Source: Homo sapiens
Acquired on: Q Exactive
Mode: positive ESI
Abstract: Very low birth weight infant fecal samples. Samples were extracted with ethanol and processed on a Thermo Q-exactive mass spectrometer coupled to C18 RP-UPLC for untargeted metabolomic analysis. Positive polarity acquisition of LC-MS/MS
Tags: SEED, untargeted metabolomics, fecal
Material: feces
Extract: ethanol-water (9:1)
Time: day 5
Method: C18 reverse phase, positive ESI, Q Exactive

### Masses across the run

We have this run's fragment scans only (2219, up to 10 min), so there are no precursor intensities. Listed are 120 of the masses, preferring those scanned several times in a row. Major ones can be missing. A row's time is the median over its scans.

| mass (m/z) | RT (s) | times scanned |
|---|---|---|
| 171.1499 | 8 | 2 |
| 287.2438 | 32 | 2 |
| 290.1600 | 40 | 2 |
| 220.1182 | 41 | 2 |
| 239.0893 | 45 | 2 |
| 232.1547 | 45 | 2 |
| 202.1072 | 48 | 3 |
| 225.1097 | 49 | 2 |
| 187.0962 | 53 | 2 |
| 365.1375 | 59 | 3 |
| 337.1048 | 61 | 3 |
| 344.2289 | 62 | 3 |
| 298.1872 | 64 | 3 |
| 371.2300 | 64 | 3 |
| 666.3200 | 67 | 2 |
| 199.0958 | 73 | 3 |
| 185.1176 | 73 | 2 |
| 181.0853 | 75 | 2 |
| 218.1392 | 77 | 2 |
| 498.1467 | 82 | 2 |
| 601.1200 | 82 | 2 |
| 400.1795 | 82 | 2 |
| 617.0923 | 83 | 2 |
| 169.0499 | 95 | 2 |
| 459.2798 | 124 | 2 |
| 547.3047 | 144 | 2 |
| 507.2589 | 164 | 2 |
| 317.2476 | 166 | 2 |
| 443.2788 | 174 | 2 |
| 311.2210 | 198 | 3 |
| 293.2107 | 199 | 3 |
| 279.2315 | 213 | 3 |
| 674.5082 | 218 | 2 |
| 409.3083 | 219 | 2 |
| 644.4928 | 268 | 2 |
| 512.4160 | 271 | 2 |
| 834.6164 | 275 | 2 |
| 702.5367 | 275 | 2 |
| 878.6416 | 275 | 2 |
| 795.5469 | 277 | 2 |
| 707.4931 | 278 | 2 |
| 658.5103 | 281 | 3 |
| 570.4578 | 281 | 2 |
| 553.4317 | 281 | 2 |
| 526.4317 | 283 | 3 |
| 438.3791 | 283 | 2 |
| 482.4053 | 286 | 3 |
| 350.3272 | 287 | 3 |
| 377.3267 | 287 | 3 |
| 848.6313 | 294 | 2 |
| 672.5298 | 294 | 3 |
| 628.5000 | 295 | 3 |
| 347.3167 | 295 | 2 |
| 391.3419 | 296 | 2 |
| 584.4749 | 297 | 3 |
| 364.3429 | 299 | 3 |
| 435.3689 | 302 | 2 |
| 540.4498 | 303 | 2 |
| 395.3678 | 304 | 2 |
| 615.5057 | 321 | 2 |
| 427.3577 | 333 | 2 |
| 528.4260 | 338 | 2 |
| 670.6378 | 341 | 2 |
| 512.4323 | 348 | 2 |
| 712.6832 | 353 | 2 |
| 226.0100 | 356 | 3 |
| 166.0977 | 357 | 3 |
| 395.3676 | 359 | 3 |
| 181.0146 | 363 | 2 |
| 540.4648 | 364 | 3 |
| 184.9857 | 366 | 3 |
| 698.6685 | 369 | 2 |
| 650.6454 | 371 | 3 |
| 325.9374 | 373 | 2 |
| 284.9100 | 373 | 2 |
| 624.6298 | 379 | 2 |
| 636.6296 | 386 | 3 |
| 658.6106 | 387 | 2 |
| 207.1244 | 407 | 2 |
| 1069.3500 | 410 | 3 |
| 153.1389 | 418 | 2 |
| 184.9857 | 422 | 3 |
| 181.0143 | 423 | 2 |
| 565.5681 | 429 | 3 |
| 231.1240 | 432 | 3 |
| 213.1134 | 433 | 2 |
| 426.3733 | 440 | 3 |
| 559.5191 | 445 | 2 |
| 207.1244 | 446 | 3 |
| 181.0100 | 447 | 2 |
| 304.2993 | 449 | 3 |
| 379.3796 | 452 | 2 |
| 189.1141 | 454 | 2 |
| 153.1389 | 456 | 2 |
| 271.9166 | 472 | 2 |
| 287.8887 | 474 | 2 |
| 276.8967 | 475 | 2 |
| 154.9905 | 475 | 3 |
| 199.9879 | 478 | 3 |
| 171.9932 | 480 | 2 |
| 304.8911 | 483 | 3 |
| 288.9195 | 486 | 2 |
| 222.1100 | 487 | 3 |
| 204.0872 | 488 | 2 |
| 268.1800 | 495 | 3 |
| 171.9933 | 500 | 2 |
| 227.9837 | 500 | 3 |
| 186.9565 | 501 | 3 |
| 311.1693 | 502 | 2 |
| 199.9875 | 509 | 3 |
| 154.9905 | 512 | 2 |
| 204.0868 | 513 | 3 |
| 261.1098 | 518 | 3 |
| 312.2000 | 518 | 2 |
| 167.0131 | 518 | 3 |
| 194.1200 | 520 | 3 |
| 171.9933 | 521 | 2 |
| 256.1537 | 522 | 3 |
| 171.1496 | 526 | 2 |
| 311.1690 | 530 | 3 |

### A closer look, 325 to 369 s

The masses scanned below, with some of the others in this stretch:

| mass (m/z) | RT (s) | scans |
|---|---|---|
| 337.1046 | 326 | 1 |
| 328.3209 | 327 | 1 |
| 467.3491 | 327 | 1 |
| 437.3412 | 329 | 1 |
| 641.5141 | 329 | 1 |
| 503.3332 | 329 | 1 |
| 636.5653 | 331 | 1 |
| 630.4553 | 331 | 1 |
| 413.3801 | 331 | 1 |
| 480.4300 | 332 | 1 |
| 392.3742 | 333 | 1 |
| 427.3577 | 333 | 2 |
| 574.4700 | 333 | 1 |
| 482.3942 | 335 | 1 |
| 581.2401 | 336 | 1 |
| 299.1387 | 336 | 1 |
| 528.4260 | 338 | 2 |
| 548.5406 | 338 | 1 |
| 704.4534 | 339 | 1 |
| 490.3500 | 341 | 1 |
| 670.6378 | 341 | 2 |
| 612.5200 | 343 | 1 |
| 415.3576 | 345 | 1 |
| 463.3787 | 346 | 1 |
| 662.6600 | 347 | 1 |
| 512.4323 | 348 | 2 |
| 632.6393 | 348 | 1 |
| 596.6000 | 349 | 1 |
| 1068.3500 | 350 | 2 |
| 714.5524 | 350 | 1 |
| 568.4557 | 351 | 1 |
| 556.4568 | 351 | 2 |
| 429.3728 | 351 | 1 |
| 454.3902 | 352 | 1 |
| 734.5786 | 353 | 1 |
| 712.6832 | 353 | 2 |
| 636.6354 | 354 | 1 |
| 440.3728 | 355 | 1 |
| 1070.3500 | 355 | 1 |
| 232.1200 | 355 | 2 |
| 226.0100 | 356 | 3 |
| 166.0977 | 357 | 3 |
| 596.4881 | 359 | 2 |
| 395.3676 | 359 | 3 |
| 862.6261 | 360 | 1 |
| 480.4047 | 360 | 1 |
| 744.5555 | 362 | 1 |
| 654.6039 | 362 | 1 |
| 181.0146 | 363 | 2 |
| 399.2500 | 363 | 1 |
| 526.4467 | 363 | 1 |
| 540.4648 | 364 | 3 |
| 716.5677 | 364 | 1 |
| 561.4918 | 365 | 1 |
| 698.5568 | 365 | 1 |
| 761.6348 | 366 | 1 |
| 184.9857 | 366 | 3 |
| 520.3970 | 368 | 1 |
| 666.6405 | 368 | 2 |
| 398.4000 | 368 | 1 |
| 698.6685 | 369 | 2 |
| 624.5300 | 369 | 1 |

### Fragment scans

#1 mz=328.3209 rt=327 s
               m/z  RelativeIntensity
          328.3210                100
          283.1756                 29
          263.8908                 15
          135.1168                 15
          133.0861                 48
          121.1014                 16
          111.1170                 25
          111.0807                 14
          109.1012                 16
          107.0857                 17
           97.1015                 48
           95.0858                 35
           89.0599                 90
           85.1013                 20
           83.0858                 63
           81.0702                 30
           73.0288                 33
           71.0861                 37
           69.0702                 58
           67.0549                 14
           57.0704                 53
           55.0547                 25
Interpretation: The ion is C20H42NO2+.

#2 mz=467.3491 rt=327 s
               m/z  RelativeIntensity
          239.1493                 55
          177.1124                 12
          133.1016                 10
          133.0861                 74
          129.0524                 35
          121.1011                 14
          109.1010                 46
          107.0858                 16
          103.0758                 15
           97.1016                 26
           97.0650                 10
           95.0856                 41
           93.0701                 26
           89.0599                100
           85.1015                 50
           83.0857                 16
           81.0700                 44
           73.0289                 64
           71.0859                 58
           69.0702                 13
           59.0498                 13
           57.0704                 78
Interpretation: The ion is C29H48NaO3+. Another ion of the same compound would help confirm this.

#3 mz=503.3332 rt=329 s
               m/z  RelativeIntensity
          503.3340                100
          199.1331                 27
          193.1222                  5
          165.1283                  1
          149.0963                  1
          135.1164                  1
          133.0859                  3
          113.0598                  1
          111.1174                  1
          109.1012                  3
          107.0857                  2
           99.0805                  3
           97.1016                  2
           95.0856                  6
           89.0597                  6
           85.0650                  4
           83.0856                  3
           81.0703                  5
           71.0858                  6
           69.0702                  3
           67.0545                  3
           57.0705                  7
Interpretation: Candidate ion formulas, none certain: C25H47N2O8+ 0.20. Fragments with one fitting formula: 95.0856 C7H11+, 89.0597 C4H9O2+, 81.0703 C6H9+, 71.0858 C5H11+, 57.0705 C4H9+.

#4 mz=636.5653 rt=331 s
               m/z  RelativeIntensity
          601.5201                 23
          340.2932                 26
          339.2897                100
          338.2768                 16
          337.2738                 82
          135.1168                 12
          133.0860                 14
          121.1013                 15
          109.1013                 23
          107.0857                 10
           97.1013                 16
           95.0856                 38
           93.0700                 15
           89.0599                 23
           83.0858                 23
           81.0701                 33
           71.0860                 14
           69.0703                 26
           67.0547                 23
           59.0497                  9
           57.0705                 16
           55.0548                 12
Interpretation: Fragments with one fitting formula: 109.1013 C8H13+, 95.0856 C7H11+, 81.0701 C6H9+, 69.0703 C5H9+, 67.0547 C5H7+.

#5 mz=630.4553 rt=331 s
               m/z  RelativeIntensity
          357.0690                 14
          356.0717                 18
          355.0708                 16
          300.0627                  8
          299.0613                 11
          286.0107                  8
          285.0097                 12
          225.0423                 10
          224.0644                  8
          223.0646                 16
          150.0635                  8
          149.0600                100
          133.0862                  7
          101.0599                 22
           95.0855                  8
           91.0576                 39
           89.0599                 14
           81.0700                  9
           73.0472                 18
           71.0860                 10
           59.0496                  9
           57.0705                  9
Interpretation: Fragments with one fitting formula: 89.0599 C4H9O2+, 81.0700 C6H9+, 71.0860 C5H11+, 59.0496 C3H7O+, 57.0705 C4H9+.

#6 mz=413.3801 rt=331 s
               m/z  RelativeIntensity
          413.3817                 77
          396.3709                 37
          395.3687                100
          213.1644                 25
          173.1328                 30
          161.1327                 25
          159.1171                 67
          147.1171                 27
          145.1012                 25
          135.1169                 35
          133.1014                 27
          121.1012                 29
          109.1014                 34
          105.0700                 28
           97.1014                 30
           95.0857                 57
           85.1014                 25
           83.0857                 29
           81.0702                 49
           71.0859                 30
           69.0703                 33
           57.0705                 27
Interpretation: The ion is best explained as C29H49O+.

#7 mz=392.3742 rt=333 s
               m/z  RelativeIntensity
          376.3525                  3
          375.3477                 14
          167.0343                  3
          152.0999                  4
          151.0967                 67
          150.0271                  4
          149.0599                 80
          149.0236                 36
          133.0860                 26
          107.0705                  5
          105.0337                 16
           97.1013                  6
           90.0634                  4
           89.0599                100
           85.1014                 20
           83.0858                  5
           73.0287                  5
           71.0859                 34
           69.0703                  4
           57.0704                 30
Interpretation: C22H50NO4+; most likely C22H46O4 as [M+NH4]+. No structure assigned.
Ranked candidates for C22H46O4 [M+NH4]+:
- 2-[2-(2-hexadecoxyethoxy)ethoxy]ethanol, CCCCCCCCCCCCCCCCOCCOCCOCCO (52%)
- 2-[2-[2-(2-hexyldecoxy)ethoxy]ethoxy]ethanol, CCCCCCCCC(CCCCCC)COCCOCCOCCO (4%)
- CC(C)CCCCCCCCCCCCCOCCOCCOCCO (in silico) (3%)
- none of these (41%)

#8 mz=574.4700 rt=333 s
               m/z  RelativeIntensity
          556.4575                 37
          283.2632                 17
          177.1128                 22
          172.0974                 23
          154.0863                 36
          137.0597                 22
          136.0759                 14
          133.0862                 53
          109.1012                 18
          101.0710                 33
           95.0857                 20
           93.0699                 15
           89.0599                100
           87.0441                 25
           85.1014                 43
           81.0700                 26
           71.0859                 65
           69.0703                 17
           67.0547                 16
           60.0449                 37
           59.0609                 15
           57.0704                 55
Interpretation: Best formula C32H63NO7 as [M+H]+; not identified further.

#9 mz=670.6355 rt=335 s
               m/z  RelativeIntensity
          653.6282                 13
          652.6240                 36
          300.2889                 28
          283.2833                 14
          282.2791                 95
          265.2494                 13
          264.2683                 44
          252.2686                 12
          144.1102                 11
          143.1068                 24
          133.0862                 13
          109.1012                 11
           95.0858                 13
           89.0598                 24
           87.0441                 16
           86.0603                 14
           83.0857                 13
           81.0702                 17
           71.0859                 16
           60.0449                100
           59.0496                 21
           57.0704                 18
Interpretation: C41H84NO5+; most likely C41H83NO5 as [M+H]+. No structure assigned.

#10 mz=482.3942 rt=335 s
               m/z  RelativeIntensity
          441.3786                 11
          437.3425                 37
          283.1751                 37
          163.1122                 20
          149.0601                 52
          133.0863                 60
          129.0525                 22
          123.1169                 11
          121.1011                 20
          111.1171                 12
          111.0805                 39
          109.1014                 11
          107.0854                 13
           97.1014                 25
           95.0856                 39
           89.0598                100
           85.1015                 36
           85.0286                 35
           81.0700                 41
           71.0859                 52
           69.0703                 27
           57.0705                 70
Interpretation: Fragments with one fitting formula: 133.0863 C6H13O3+, 89.0598 C4H9O2+, 81.0700 C6H9+, 71.0859 C5H11+, 57.0705 C4H9+.

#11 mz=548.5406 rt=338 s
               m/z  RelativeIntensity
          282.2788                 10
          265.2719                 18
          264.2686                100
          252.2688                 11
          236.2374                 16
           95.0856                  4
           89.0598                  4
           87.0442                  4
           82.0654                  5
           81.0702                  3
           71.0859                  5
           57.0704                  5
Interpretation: Cer 18:1;O2/18:0, C36H71NO3, [M+H-H2O]+; ceramide by its class-specific fragments.

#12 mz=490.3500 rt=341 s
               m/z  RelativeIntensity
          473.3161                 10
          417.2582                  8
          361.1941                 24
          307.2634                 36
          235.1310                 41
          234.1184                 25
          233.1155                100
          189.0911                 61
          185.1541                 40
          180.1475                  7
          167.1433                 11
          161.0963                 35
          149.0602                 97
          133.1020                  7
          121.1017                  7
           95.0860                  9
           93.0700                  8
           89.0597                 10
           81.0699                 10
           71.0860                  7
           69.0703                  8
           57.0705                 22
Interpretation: Best ion formula, uncertain: C29H48NO5+. A better scan would help confirm this.
Ranked candidates for C29H44O5 [M+NH4]+:
- CCCCCC=CCC=CCCCCCCCC(=O)OCCOCCOC(=O)c1ccccc1 (in silico) (10%)
- none of these (90%)

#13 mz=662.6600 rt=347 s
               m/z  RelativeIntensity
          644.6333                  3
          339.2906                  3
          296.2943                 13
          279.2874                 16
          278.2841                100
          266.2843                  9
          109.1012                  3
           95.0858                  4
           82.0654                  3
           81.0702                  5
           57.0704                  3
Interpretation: Candidate ion formulas, none certain: C47H84N+ 0.30; C42H84N3O2+ 0.18.

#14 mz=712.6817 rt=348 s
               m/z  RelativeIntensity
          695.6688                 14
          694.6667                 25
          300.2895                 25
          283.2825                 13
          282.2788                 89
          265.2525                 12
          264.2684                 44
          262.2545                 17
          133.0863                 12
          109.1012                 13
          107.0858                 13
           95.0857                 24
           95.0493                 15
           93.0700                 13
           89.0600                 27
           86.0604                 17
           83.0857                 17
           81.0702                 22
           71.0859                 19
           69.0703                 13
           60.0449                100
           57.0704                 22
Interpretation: C44H90NO5+; most likely C44H89NO5 as [M+H]+. No structure assigned.

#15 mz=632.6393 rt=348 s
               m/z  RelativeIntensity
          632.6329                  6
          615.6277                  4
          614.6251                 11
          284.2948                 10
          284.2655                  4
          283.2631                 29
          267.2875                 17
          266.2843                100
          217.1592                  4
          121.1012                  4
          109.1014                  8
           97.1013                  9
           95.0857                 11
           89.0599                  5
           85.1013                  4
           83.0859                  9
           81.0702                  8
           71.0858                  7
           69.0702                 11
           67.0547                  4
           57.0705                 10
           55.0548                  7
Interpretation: The ion is C42H82NO2+.
Ranked candidates for C42H81NO2 [M+H]+:
- N-[(E,2S,3R)-3-hydroxyoctadec-4-en-2-yl]tetracos-15-enamide, CCCCCCCCC=CCCCCCCCCCCCCCC(=O)NC(C)C(O)C=CCCCCCCCCCCCCC (16%)
- none of these (84%)

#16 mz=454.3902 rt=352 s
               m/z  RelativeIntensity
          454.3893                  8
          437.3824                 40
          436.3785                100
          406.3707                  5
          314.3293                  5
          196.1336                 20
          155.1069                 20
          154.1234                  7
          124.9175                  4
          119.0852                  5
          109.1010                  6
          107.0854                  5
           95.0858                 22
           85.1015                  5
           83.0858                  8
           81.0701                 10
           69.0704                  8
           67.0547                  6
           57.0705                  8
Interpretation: The ion is C27H52NO4+.

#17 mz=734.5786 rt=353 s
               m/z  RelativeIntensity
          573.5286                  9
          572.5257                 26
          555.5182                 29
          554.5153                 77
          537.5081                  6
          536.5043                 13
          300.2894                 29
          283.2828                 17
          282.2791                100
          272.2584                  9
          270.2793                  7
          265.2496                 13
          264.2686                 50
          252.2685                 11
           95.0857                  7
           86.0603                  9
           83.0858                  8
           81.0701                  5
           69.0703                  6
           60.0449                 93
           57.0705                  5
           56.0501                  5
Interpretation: C40H80NO10+; most likely C40H79NO10 as [M+H]+. No structure assigned.

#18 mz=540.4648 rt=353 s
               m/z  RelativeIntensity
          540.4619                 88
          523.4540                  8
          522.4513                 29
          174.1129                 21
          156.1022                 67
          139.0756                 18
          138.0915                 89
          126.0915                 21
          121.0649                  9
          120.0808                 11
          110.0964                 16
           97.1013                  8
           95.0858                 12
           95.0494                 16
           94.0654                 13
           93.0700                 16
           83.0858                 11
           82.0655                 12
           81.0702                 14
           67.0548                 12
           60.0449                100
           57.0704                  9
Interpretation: Best ion formula, uncertain: C32H62NO5+. Another ion of the same compound would help confirm this.

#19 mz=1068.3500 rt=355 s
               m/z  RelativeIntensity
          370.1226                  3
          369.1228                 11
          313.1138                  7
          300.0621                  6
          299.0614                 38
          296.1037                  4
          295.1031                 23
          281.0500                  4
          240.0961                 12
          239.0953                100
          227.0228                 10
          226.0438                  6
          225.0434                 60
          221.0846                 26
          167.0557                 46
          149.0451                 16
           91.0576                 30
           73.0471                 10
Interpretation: Reads as siloxane background ion.

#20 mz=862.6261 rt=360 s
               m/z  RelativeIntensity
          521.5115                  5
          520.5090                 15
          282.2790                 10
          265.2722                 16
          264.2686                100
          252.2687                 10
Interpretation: Hex2Cer 18:1;O2/16:0, C46H87NO13, [M+H]+ (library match).

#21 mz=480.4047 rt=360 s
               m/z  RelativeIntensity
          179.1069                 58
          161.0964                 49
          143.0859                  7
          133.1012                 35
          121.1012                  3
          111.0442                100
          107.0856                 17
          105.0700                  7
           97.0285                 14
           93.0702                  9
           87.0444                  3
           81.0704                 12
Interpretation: C29H54NO4+; most likely C29H50O4 as [M+NH4]+. No structure assigned.

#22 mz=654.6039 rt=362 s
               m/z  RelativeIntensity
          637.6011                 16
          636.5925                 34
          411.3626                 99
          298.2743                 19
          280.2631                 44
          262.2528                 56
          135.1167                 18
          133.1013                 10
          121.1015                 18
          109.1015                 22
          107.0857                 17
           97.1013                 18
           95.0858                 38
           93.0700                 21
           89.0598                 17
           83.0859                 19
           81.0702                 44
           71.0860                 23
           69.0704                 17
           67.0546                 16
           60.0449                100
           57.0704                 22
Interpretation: The ion is C40H80NO5+.

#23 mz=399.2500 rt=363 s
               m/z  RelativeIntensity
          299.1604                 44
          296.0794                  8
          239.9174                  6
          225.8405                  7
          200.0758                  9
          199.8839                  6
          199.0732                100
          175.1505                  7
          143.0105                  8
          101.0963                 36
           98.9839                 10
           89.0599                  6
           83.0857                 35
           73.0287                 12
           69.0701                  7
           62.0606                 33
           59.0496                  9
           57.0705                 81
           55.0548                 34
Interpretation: The ion is C18H40O7P+.

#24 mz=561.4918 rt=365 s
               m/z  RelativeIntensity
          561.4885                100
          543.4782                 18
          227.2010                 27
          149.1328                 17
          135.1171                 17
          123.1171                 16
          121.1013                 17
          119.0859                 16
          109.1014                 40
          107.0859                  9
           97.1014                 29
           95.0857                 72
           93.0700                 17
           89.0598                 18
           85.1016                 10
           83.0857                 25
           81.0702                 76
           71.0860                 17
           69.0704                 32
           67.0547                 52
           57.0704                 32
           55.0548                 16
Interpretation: The ion is C36H65O4+.
Ranked candidates for C36H66O5 [M+H-H2O]+:
- CCCCCCC(O)CC=CCCCCCCCC(=O)OC(=O)CCCCCCCC=CCC(O)CCCCCC (4%)
- CCCCCC=CCC(CCCCCCCCC(=O)O)OC(CC=CCCCCC)CCCCCCCCC(=O)O (4%)
- CCCCCCC(CC=CCCCCCCCC(=O)O)OC(CC=CCCCCCCCC(=O)O)CCCCCC (4%)
- CCCCCCC(O)CC=CCCCCCCCC(=O)OC(CC=CCCCCCCCC(=O)O)CCCCCC (3%)
- none of these (85%)

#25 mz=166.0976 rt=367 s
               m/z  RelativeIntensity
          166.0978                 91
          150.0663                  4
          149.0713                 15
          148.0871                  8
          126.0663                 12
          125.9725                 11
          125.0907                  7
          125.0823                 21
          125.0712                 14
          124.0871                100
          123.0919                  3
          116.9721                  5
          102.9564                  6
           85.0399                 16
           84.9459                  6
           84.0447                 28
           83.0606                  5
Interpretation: The ion is C8H12N3O+.

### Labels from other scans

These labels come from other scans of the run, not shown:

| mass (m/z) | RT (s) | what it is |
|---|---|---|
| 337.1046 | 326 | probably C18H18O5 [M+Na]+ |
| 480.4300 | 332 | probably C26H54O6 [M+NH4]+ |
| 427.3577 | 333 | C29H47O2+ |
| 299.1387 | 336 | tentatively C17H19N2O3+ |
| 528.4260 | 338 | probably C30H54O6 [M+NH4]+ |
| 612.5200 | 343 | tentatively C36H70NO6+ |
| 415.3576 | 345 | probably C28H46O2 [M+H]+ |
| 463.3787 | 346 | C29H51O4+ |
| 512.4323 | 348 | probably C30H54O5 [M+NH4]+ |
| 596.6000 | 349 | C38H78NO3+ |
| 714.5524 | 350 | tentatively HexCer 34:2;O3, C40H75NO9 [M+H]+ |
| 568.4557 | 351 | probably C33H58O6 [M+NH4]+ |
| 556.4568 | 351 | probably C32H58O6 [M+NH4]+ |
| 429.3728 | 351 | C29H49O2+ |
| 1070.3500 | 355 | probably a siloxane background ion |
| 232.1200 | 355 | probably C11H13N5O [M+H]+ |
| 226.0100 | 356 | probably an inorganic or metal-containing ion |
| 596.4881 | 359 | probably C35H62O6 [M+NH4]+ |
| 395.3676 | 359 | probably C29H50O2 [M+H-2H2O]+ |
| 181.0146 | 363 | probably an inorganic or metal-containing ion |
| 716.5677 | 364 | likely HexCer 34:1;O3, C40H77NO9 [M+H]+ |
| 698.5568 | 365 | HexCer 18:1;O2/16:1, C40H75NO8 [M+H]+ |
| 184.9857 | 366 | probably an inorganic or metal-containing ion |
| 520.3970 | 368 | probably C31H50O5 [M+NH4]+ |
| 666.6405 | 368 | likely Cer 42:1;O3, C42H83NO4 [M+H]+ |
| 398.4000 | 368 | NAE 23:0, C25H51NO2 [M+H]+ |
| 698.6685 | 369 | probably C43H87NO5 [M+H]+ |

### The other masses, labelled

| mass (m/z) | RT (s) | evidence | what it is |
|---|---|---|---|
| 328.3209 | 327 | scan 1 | C20H42NO2+ |
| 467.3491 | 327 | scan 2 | probably C29H48NaO3+ |
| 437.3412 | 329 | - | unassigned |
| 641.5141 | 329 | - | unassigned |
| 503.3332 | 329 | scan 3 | unassigned |
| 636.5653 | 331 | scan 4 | unassigned |
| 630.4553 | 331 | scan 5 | unassigned |
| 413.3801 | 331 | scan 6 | C29H49O+ |
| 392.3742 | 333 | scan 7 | probably C22H46O4 [M+NH4]+ |
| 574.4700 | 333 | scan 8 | probably C32H63NO7 [M+H]+ |
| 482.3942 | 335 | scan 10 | unassigned |
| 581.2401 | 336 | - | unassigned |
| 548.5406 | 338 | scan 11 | Cer 18:1;O2/18:0, C36H71NO3 [M+H-H2O]+ |
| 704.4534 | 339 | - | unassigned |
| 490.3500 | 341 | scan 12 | tentatively C29H48NO5+ |
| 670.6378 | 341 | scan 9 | probably C41H83NO5 [M+H]+ |
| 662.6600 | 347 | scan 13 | unassigned |
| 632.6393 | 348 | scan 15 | C42H82NO2+ |
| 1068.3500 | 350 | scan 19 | probably a siloxane background ion |
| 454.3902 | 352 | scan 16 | C27H52NO4+ |
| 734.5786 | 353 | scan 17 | probably C40H79NO10 [M+H]+ |
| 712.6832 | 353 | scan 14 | probably C44H89NO5 [M+H]+ |
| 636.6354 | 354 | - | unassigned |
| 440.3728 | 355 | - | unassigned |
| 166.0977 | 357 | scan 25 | C8H12N3O+ |
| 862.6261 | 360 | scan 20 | putatively Hex2Cer 18:1;O2/16:0, C46H87NO13 [M+H]+ |
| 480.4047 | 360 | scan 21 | probably C29H50O4 [M+NH4]+ |
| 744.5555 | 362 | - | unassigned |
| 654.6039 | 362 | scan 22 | C40H80NO5+ |
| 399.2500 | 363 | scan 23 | C18H40O7P+ |
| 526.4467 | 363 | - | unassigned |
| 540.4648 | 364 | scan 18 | tentatively C32H62NO5+ |
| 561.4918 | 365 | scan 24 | C36H65O4+ |
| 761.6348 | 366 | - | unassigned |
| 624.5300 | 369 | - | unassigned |